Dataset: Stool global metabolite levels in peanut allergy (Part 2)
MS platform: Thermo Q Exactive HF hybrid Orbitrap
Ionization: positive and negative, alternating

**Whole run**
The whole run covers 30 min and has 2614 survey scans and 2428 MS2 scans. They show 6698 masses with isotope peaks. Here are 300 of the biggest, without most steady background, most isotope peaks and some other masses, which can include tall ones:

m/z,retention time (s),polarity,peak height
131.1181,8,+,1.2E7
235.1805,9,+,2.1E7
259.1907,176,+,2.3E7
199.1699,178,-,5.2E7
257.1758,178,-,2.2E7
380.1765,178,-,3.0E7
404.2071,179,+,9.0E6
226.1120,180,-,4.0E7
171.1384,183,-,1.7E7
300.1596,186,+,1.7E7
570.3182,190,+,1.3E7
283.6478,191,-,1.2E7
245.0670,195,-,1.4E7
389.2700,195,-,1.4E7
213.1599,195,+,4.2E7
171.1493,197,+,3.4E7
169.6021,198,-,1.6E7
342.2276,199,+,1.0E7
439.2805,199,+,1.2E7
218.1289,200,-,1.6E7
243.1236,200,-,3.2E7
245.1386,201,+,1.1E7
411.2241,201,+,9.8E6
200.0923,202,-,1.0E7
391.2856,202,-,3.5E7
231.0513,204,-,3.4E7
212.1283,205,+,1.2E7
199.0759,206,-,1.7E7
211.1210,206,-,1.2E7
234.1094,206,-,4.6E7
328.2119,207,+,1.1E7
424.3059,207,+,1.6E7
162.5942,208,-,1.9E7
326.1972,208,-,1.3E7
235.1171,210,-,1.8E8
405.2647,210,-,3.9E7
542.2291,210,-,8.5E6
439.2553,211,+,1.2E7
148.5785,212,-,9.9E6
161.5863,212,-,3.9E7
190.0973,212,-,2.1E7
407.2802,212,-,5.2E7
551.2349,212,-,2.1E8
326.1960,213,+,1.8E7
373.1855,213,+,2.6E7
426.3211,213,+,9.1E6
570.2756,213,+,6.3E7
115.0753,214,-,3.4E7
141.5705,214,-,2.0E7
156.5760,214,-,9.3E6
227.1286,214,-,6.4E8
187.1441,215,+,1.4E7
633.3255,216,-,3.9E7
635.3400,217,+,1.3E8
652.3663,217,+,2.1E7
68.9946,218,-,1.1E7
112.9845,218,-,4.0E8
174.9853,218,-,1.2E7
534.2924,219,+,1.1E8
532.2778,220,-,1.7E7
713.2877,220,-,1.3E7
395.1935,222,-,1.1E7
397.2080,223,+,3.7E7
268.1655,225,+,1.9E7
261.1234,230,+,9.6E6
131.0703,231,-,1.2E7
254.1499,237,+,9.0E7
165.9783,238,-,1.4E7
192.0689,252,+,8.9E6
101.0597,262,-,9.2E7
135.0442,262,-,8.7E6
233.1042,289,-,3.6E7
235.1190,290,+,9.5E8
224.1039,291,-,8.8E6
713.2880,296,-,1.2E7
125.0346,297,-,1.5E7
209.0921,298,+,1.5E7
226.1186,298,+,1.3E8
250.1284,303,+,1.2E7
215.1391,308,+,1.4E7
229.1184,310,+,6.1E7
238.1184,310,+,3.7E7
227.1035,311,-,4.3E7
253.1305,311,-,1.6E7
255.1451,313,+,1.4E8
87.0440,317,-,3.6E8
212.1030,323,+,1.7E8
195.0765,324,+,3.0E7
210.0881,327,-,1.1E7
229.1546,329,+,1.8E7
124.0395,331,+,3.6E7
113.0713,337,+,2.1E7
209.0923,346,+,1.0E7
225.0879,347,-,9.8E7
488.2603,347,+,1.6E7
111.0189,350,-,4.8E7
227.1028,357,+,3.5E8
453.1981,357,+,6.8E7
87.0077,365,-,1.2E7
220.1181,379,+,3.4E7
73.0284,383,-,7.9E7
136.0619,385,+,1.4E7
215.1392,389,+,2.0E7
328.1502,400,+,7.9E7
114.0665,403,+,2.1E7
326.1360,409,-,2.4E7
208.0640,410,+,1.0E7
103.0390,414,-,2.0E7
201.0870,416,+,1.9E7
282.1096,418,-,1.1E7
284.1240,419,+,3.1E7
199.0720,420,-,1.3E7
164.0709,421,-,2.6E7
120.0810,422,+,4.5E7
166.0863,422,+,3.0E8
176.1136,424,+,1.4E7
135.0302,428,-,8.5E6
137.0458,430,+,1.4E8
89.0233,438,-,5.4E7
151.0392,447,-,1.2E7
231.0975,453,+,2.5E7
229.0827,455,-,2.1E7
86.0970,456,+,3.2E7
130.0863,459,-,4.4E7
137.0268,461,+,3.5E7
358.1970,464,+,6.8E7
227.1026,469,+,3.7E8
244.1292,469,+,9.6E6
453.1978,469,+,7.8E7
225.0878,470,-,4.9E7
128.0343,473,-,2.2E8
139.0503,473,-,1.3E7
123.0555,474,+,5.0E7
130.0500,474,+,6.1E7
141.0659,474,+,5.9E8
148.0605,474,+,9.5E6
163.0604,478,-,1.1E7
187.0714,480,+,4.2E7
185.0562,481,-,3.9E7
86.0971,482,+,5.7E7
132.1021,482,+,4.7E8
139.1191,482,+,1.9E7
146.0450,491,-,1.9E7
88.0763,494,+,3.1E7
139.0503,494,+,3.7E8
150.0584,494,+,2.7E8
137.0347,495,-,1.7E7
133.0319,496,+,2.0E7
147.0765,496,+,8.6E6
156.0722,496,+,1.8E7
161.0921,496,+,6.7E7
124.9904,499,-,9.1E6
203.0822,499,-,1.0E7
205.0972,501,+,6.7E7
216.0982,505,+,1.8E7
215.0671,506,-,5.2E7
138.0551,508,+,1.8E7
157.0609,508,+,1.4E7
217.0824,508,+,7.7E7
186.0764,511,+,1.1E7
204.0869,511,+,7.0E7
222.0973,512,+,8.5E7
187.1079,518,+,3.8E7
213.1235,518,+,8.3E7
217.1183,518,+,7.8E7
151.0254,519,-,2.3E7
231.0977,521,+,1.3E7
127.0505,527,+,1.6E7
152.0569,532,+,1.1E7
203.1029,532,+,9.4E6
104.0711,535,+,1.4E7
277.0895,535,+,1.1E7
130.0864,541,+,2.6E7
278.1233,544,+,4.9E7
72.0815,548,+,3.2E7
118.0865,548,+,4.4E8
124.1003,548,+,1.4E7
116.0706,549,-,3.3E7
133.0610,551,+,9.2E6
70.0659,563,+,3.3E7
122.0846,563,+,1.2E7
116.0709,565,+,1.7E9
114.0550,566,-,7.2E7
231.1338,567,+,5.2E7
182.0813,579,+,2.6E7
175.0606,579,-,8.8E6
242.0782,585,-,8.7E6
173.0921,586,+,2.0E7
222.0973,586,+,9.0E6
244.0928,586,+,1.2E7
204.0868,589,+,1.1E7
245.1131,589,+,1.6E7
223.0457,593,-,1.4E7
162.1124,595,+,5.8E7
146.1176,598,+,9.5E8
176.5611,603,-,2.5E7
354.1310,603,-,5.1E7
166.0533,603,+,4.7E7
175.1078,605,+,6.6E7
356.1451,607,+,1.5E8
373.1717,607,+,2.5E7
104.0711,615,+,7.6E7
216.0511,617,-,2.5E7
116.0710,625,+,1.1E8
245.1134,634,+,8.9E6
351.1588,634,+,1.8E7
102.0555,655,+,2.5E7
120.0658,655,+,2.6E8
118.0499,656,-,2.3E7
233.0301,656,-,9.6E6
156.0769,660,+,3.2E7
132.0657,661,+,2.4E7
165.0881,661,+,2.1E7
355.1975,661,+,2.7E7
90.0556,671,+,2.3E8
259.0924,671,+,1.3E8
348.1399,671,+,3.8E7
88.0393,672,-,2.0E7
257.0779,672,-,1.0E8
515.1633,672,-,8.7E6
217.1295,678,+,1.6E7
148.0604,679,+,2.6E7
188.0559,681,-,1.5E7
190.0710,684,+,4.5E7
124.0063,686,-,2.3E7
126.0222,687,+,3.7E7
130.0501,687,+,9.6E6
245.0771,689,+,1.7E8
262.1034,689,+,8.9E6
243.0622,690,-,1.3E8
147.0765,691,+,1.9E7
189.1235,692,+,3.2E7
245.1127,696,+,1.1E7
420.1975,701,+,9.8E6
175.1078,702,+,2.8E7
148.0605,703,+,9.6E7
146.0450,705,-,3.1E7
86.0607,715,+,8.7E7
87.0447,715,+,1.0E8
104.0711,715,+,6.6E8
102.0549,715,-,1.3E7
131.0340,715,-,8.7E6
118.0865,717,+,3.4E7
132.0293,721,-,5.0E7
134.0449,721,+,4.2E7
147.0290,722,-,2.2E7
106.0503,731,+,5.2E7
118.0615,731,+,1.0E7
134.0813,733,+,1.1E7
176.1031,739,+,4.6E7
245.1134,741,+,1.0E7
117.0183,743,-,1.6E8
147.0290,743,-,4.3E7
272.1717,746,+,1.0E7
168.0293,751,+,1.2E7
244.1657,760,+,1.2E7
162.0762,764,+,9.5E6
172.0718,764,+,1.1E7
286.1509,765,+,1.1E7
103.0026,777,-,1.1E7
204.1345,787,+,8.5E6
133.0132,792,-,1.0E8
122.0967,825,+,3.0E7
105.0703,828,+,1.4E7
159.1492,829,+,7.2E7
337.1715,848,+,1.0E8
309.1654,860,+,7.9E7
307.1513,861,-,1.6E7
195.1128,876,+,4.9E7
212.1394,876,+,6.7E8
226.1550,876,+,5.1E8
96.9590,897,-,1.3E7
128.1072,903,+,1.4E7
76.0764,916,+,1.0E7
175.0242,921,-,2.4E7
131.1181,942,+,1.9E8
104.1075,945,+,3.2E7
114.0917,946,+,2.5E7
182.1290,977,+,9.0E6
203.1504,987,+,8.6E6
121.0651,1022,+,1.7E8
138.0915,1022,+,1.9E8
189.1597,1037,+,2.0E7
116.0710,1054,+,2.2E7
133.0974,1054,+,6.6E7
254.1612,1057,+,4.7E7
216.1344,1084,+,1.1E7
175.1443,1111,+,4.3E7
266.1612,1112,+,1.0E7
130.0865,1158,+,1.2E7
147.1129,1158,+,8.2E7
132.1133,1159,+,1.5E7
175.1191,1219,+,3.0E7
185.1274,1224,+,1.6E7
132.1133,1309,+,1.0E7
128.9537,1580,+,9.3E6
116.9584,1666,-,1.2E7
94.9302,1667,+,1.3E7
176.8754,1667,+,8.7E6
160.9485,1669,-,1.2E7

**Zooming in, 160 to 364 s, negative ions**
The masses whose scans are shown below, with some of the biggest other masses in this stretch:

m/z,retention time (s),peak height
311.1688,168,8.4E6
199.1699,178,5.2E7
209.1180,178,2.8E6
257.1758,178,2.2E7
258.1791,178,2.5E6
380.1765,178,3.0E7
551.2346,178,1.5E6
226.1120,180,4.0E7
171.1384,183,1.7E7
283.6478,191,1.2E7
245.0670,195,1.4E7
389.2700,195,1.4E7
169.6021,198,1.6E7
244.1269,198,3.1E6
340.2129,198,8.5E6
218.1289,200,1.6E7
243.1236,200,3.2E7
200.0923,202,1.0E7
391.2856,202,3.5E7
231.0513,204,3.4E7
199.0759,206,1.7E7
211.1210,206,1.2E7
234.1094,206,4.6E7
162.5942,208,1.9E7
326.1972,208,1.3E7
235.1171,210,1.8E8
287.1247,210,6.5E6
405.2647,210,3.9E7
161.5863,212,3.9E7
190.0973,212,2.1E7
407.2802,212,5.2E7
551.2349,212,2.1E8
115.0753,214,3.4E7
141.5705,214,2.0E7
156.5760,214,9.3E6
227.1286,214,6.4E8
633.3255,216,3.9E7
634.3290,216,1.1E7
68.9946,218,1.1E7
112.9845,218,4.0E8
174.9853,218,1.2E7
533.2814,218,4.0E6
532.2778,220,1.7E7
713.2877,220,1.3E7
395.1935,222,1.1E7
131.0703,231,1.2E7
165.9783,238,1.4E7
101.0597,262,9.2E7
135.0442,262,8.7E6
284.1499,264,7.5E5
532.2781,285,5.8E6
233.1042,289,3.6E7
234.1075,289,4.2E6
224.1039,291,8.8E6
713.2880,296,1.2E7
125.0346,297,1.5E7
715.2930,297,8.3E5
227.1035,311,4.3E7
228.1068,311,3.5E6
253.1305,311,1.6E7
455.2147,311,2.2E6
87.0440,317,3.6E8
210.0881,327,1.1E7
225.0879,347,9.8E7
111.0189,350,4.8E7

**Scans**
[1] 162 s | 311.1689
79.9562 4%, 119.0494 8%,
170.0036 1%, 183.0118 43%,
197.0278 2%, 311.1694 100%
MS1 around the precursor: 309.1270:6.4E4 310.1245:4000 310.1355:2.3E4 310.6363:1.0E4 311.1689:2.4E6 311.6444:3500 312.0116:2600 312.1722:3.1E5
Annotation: [M-H]- of C11-LAS (C17H28O3S); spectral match. O=S(=O)(O)c1ccc(C(CCCC)CCCCCC)cc1 Branching and double-bond position are not determined by this spectrum. Compound class: Benzene and substituted derivatives.
Peak formulas, by exact mass:
  311.1694 C17H27O3S- precursor
  197.0278 C9H9O3S-
  183.0118 C8H7O3S-

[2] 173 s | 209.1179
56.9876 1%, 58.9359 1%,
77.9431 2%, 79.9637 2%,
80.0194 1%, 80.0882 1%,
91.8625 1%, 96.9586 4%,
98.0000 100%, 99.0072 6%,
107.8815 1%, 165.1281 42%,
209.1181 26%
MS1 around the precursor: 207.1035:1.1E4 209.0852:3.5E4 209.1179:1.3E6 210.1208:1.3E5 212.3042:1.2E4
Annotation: Best ion formula, uncertain: C12H17O3-.

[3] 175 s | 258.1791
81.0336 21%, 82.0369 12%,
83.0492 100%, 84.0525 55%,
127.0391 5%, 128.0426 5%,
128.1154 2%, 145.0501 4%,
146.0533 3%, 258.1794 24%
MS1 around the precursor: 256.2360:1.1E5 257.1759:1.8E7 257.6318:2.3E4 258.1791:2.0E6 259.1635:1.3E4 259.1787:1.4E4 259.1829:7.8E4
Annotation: Best ion formula, uncertain: C14H25O4-. What was isolated is the M+1 isotope of that ion.

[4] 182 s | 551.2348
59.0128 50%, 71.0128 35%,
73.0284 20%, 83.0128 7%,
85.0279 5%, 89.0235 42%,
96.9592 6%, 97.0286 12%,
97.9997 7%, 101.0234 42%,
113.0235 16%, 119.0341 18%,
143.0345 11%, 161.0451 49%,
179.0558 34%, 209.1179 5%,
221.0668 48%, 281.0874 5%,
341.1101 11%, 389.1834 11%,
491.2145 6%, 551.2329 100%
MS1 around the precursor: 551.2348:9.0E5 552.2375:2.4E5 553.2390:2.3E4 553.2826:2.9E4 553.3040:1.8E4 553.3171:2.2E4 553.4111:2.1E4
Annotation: Losses from the precursor: C2H4O2 to 491.2145, C6H10O5 to 389.1834. Formula: undetermined. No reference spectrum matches.

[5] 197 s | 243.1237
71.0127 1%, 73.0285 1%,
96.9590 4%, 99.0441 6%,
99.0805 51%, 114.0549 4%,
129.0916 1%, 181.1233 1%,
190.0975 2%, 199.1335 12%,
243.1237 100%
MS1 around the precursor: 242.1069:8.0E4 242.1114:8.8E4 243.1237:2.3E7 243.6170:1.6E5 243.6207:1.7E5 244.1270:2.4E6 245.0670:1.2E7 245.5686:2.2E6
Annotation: Best ion formula, uncertain: C12H19O5-.

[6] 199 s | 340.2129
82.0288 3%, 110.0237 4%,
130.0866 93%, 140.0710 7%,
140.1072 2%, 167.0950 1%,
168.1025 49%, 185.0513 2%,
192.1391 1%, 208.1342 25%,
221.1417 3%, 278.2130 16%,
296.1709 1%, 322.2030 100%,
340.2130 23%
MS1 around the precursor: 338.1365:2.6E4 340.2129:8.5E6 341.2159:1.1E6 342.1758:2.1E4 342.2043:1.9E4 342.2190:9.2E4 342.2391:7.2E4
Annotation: Likely formula C18H31NO5 ([M-H]-, ion C18H30NO5-). (p = 0.96). Likely class: Carboxylic acids and derivatives.
Peak formulas, by exact mass:
  340.2130 C18H30NO5- precursor
  322.2030 C18H28NO4- (H2O lost)
  278.2130 C17H28NO2- (CH2O3 lost)
  208.1342 C12H18NO2-
  168.1025 C9H14NO2-
  140.0710 C7H10NO2-

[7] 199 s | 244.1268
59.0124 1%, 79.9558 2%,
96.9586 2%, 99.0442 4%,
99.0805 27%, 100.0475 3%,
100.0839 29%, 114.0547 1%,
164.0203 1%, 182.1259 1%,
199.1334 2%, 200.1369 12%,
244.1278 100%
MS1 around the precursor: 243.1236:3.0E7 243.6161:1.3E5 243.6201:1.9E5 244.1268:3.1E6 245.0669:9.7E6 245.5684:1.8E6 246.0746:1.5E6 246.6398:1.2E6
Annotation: Best ion formula, uncertain: C12H19O5-. What was isolated is the M+1 isotope of that ion.

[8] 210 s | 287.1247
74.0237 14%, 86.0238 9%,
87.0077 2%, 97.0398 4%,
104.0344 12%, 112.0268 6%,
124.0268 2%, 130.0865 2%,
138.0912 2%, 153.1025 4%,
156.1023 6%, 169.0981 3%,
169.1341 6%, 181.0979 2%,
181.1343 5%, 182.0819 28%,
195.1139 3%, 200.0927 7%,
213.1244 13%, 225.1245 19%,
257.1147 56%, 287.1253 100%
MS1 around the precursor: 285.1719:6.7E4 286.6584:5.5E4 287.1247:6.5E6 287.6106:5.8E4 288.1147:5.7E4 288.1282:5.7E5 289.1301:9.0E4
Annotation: Losses from the precursor: CH2O to 257.1147, C2H2O3 to 213.1244. Formula candidates: C12H19N2O6-, score 0.86. If right, neutral C12H20N2O6, [M-H]-. Assuming C12H19N2O6-: assigned ions: 257.1147 C11H17N2O5-, 225.1245 C11H17N2O3-, 213.1244 C10H17N2O3-, 200.0927 C9H14NO4-, 195.1139 C10H15N2O2-, 182.0819 C9H12NO3-, 181.1343 C10H17N2O-, 181.0979 C9H13N2O2-, 169.1341 C9H17N2O-, 169.0981 C8H13N2O2-, 156.1023 C8H14NO2-. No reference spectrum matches.

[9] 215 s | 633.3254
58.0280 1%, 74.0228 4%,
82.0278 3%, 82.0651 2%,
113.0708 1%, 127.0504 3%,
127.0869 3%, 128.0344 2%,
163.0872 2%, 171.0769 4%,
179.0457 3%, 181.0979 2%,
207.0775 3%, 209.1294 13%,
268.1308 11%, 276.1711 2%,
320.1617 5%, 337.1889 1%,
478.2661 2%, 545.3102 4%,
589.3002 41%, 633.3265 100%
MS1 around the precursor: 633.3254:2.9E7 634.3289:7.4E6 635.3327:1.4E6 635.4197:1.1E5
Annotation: Likely formula C30H46N6O9 ([M-H]-, ion C30H45N6O9-). (p = 0.97). Likely class: Polypeptides.
Peak formulas, by exact mass:
  633.3265 C30H45N6O9- precursor
  589.3002 C28H41N6O8- (C2H4O lost)
  545.3102 C27H41N6O6- (C3H4O3 lost)
  478.2661 C23H36N5O6-
  320.1617 C16H22N3O4-
  268.1308 C12H18N3O4-
  209.1294 C11H17N2O2-
  207.0775 C10H11N2O3-
  181.0979 C9H13N2O2-
  179.0457 C8H7N2O3-
  163.0872 C9H11N2O-
Candidates for C30H46N6O9 [M-H]-, with the chance of each:
  CC(C)CC(NC(=O)C1CCCN1C(=O)C1CCC(=O)N1)C(=O)N1CCCC1C(=O)N1CCCC1C(=O)NC(C(=O)O)C(C)O (in silico): 15%
  CCC(C)C(NC(=O)C1CCCN1C(=O)C1CCC(=O)N1)C(=O)N1CCCC1C(=O)N1CCCC1C(=O)NC(C(=O)O)C(C)O (in silico): 7%
  something else: 78%

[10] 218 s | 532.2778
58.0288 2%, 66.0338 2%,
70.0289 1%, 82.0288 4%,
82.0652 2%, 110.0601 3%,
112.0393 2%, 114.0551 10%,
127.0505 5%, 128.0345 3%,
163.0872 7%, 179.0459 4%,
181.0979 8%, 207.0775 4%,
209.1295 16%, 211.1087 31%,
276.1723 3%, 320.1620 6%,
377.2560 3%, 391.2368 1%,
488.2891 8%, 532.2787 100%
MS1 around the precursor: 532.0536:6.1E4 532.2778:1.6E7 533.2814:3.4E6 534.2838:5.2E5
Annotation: The ion is C26H38N5O7-. (p = 0.99). Likely class: Polypeptides.
Peak formulas, by exact mass:
  532.2787 C26H38N5O7- precursor
  488.2891 C25H38N5O5- (CO2 lost)
  391.2368 C20H31N4O4-
  377.2560 C20H33N4O3-
  320.1620 C16H22N3O4-
  276.1723 C15H22N3O2-
  211.1087 C10H15N2O3-
  209.1295 C11H17N2O2-
  207.0775 C10H11N2O3-
  181.0979 C9H13N2O2-
  179.0459 C8H7N2O3-
  163.0872 C9H11N2O-

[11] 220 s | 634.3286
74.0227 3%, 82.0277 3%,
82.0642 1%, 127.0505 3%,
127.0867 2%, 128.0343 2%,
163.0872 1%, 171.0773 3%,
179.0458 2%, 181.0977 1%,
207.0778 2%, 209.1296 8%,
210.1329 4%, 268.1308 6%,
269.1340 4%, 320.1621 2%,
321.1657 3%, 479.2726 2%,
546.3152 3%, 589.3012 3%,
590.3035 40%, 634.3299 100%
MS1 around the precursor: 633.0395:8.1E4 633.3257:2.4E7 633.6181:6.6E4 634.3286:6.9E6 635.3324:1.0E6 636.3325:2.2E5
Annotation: The ion is C30H45N6O9-. What was isolated is the M+1 isotope of that ion.

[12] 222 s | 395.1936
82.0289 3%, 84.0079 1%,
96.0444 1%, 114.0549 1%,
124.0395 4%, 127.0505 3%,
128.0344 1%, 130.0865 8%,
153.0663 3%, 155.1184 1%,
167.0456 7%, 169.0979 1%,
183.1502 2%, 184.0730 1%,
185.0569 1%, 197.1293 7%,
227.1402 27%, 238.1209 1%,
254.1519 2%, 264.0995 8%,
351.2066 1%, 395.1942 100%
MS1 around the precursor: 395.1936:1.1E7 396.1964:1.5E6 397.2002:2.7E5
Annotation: The ion is C18H27N4O6-. (p = 1.00). Likely class: Polypeptides.
Peak formulas, by exact mass:
  395.1942 C18H27N4O6- precursor
  264.0995 C12H14N3O4-
  254.1519 C12H20N3O3-
  227.1402 C11H19N2O3-
  197.1293 C10H17N2O2-
  184.0730 C7H10N3O3-
  183.1502 C10H19N2O-
  167.0456 C7H7N2O3-
  153.0663 C7H9N2O2-
  124.0395 C4H4N4O-•

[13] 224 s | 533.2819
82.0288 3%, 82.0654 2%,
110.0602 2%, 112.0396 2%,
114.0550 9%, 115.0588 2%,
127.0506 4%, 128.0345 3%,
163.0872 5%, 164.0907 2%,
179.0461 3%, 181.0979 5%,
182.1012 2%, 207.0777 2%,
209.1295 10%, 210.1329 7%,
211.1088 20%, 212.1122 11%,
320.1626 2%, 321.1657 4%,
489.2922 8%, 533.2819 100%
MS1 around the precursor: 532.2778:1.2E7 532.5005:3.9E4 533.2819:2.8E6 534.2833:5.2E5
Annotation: Likely formula C26H39N5O7 ([M-H]-, ion C26H38N5O7-). (p = 0.88) Likely class: Polypeptides. What was isolated is the M+1 isotope of that ion.

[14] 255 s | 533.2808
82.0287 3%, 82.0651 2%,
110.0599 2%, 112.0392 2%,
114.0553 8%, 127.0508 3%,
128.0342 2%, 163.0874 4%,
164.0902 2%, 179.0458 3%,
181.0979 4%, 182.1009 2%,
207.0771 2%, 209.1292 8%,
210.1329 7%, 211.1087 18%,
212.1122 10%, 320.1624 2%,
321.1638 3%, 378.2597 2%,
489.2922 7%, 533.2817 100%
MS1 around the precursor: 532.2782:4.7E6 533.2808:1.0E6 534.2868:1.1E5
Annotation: Likely formula C26H39N5O7 ([M-H]-, ion C26H38N5O7-). (p = 0.88) Likely class: Polypeptides. What was isolated is the M+1 isotope of that ion.

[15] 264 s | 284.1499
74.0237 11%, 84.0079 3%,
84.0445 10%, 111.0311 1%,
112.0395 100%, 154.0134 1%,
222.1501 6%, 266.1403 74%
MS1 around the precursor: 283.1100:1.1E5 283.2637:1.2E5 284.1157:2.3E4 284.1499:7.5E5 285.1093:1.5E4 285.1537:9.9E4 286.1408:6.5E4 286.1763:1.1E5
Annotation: Best ion formula, uncertain: C14H22NO5-.

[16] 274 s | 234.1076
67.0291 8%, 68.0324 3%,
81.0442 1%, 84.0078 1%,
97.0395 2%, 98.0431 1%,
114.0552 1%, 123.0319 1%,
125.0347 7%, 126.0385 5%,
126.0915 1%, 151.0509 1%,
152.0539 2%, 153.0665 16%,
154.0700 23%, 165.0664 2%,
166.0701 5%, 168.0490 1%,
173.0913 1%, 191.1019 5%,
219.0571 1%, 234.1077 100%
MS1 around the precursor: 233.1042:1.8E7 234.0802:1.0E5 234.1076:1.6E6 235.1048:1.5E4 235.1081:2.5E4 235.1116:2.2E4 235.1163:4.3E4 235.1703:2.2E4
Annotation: Best ion formula, uncertain: C11H13N4O2-. What was isolated is the M+1 isotope of that ion.

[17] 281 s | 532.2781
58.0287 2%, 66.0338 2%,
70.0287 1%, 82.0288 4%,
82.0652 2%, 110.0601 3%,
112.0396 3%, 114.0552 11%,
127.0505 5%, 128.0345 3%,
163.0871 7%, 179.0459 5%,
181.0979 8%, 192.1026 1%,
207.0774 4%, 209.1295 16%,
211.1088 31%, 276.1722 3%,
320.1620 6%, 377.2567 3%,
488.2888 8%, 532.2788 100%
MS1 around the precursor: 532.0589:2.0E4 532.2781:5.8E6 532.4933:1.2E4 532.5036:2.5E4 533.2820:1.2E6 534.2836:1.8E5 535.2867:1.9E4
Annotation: Likely formula C26H39N5O7 ([M-H]-, ion C26H38N5O7-). (p = 0.99). Likely class: Polypeptides.
Peak formulas, by exact mass:
  532.2788 C26H38N5O7- precursor
  488.2888 C25H38N5O5- (CO2 lost)
  377.2567 C20H33N4O3-
  320.1620 C16H22N3O4-
  276.1722 C15H22N3O2-
  211.1088 C10H15N2O3-
  209.1295 C11H17N2O2-
  207.0774 C10H11N2O3-
  192.1026 C11H14NO2-
  181.0979 C9H13N2O2-
  179.0459 C8H7N2O3-
  163.0871 C9H11N2O-
Candidates for C26H39N5O7 [M-H]-, with the chance of each:
  CC(C)CC(NC(=O)C1CCCN1C(=O)C1CCC(=O)N1)C(=O)N1CCCC1C(=O)N1CCCC1C(=O)O (in silico): 17%
  CCC(C)C(NC(=O)C1CCCN1C(=O)C1CCC(=O)N1)C(=O)N1CCCC1C(=O)N1CCCC1C(=O)O (in silico): 3%
  something else: 80%

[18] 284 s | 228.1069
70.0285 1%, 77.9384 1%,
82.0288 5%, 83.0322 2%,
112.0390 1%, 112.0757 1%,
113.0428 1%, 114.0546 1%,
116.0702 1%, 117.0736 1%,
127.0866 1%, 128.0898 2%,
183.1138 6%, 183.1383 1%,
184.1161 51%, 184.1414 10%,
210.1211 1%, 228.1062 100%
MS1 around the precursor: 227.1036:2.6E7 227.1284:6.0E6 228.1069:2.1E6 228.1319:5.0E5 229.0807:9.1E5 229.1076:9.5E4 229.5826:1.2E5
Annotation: Losses from the precursor: CO2 to 184.1161. Formula candidates: C11H18NO2S-, score 0.20. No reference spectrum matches.

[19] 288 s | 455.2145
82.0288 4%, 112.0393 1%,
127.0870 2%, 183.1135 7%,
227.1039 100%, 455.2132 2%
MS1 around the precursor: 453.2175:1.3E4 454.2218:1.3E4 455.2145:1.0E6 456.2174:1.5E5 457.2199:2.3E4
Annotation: Best ion formula, uncertain: C20H31N4O8-. (p = 0.81).
Peak formulas, by exact mass:
  455.2132 C20H31N4O8- precursor
  227.1039 C10H15N2O4-
  183.1135 C9H15N2O2-

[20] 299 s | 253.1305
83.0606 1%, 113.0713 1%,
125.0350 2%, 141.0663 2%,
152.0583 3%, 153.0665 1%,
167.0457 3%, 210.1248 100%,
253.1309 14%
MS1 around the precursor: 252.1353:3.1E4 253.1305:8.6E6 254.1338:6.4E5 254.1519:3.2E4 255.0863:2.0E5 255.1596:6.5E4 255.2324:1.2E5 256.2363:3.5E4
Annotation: Likely formula C11H18N4O3 ([M-H]-, ion C11H17N4O3-). (p = 0.96).
Peak formulas, by exact mass:
  253.1309 C11H17N4O3- precursor
  210.1248 C10H16N3O2- (HNCO lost)
Candidates for C11H18N4O3 [M-H]-, with the chance of each:
  NC(=O)CN1CCC(NC(=O)C2CCCN2)C1=O: 7%
  NC(=O)NCCCC1NC(=O)C2CCCN2C1=O (in silico): 3%
  something else: 90%

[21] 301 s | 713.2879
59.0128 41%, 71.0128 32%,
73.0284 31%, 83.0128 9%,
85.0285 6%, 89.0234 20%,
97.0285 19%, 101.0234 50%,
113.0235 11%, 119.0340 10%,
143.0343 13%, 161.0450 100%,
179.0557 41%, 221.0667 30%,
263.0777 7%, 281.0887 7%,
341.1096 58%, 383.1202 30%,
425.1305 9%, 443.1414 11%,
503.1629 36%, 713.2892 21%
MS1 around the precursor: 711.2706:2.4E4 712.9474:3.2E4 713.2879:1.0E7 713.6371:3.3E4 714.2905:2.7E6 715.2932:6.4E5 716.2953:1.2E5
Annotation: Formula: undetermined. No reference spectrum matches.

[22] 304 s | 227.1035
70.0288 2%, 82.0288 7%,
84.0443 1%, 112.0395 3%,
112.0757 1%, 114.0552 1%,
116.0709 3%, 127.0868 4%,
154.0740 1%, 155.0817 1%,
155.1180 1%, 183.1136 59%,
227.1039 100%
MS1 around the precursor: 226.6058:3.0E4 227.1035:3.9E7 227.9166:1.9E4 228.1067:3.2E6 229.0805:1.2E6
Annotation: Losses from the precursor: CO2 to 183.1136. Formula candidates: C10H15N2O4-, score 0.61. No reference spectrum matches.

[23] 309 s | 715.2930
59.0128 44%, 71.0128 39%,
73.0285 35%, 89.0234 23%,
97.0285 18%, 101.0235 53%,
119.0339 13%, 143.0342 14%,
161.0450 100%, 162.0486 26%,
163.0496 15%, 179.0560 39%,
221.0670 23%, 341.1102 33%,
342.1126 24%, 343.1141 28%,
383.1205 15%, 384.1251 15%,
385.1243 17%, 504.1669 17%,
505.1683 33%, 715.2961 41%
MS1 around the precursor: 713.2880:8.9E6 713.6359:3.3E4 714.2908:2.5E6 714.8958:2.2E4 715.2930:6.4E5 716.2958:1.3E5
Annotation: Formula: undetermined. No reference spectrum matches.

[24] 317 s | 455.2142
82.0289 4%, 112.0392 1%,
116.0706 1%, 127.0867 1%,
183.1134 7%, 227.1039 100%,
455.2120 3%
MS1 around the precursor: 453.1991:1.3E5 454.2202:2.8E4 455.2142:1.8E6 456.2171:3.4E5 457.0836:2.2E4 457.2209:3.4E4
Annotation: Best ion formula, uncertain: C20H31N4O8-. (p = 0.81).
Peak formulas, by exact mass:
  455.2120 C20H31N4O8- precursor
  227.1039 C10H15N2O4-
  183.1134 C9H15N2O2-

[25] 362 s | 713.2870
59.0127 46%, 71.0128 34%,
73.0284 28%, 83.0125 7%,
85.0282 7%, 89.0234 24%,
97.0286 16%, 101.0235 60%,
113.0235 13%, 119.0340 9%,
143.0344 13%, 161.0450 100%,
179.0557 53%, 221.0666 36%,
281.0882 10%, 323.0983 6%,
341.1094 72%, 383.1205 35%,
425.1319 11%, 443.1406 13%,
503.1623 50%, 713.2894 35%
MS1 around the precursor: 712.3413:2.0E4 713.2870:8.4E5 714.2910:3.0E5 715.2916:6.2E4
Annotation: Formula candidates: C35H45N4O10S-, score 0.09. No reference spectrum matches.

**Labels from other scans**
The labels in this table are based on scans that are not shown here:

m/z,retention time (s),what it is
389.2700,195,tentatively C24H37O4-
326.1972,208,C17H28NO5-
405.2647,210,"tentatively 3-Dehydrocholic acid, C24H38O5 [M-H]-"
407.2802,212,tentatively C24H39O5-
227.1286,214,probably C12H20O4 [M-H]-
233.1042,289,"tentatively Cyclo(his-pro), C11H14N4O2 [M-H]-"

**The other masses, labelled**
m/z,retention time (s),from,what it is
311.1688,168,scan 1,"putatively C11-LAS or an isomer, C17H28O3S [M-H]-, usually a lab contaminant"
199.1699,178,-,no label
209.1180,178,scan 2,tentatively C12H17O3-
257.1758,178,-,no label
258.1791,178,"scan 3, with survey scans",probably an isotope peak of 257.1758
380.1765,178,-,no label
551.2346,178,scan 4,no label
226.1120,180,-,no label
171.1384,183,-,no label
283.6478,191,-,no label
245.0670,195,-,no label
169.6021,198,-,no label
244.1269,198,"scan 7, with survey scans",probably an isotope peak of 243.1236
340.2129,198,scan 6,probably C18H31NO5 [M-H]-
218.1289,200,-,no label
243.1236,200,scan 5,tentatively C12H19O5-
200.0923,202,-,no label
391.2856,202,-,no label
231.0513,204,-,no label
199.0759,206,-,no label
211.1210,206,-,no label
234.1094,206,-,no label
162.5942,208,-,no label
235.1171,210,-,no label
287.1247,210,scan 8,no label
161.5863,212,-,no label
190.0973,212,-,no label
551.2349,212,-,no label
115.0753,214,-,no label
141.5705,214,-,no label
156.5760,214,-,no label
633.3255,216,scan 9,probably C30H46N6O9 [M-H]-
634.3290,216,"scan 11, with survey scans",probably an isotope peak of 633.3255
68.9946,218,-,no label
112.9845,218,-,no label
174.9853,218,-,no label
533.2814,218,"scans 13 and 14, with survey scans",probably an isotope peak of 532.2778
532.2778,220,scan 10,C26H38N5O7-
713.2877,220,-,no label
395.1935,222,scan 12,C18H27N4O6-
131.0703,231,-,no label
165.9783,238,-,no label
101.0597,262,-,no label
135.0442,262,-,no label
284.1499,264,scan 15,tentatively C14H22NO5-
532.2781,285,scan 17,probably C26H39N5O7 [M-H]-
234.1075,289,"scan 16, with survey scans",probably an isotope peak of 233.1042
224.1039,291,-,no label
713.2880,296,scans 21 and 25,no label
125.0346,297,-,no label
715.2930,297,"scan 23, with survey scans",probably an isotope peak of 713.2880
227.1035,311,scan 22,no label
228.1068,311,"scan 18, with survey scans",probably an isotope peak of 227.1035
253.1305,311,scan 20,probably C11H18N4O3 [M-H]-
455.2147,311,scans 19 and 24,tentatively C20H31N4O8-
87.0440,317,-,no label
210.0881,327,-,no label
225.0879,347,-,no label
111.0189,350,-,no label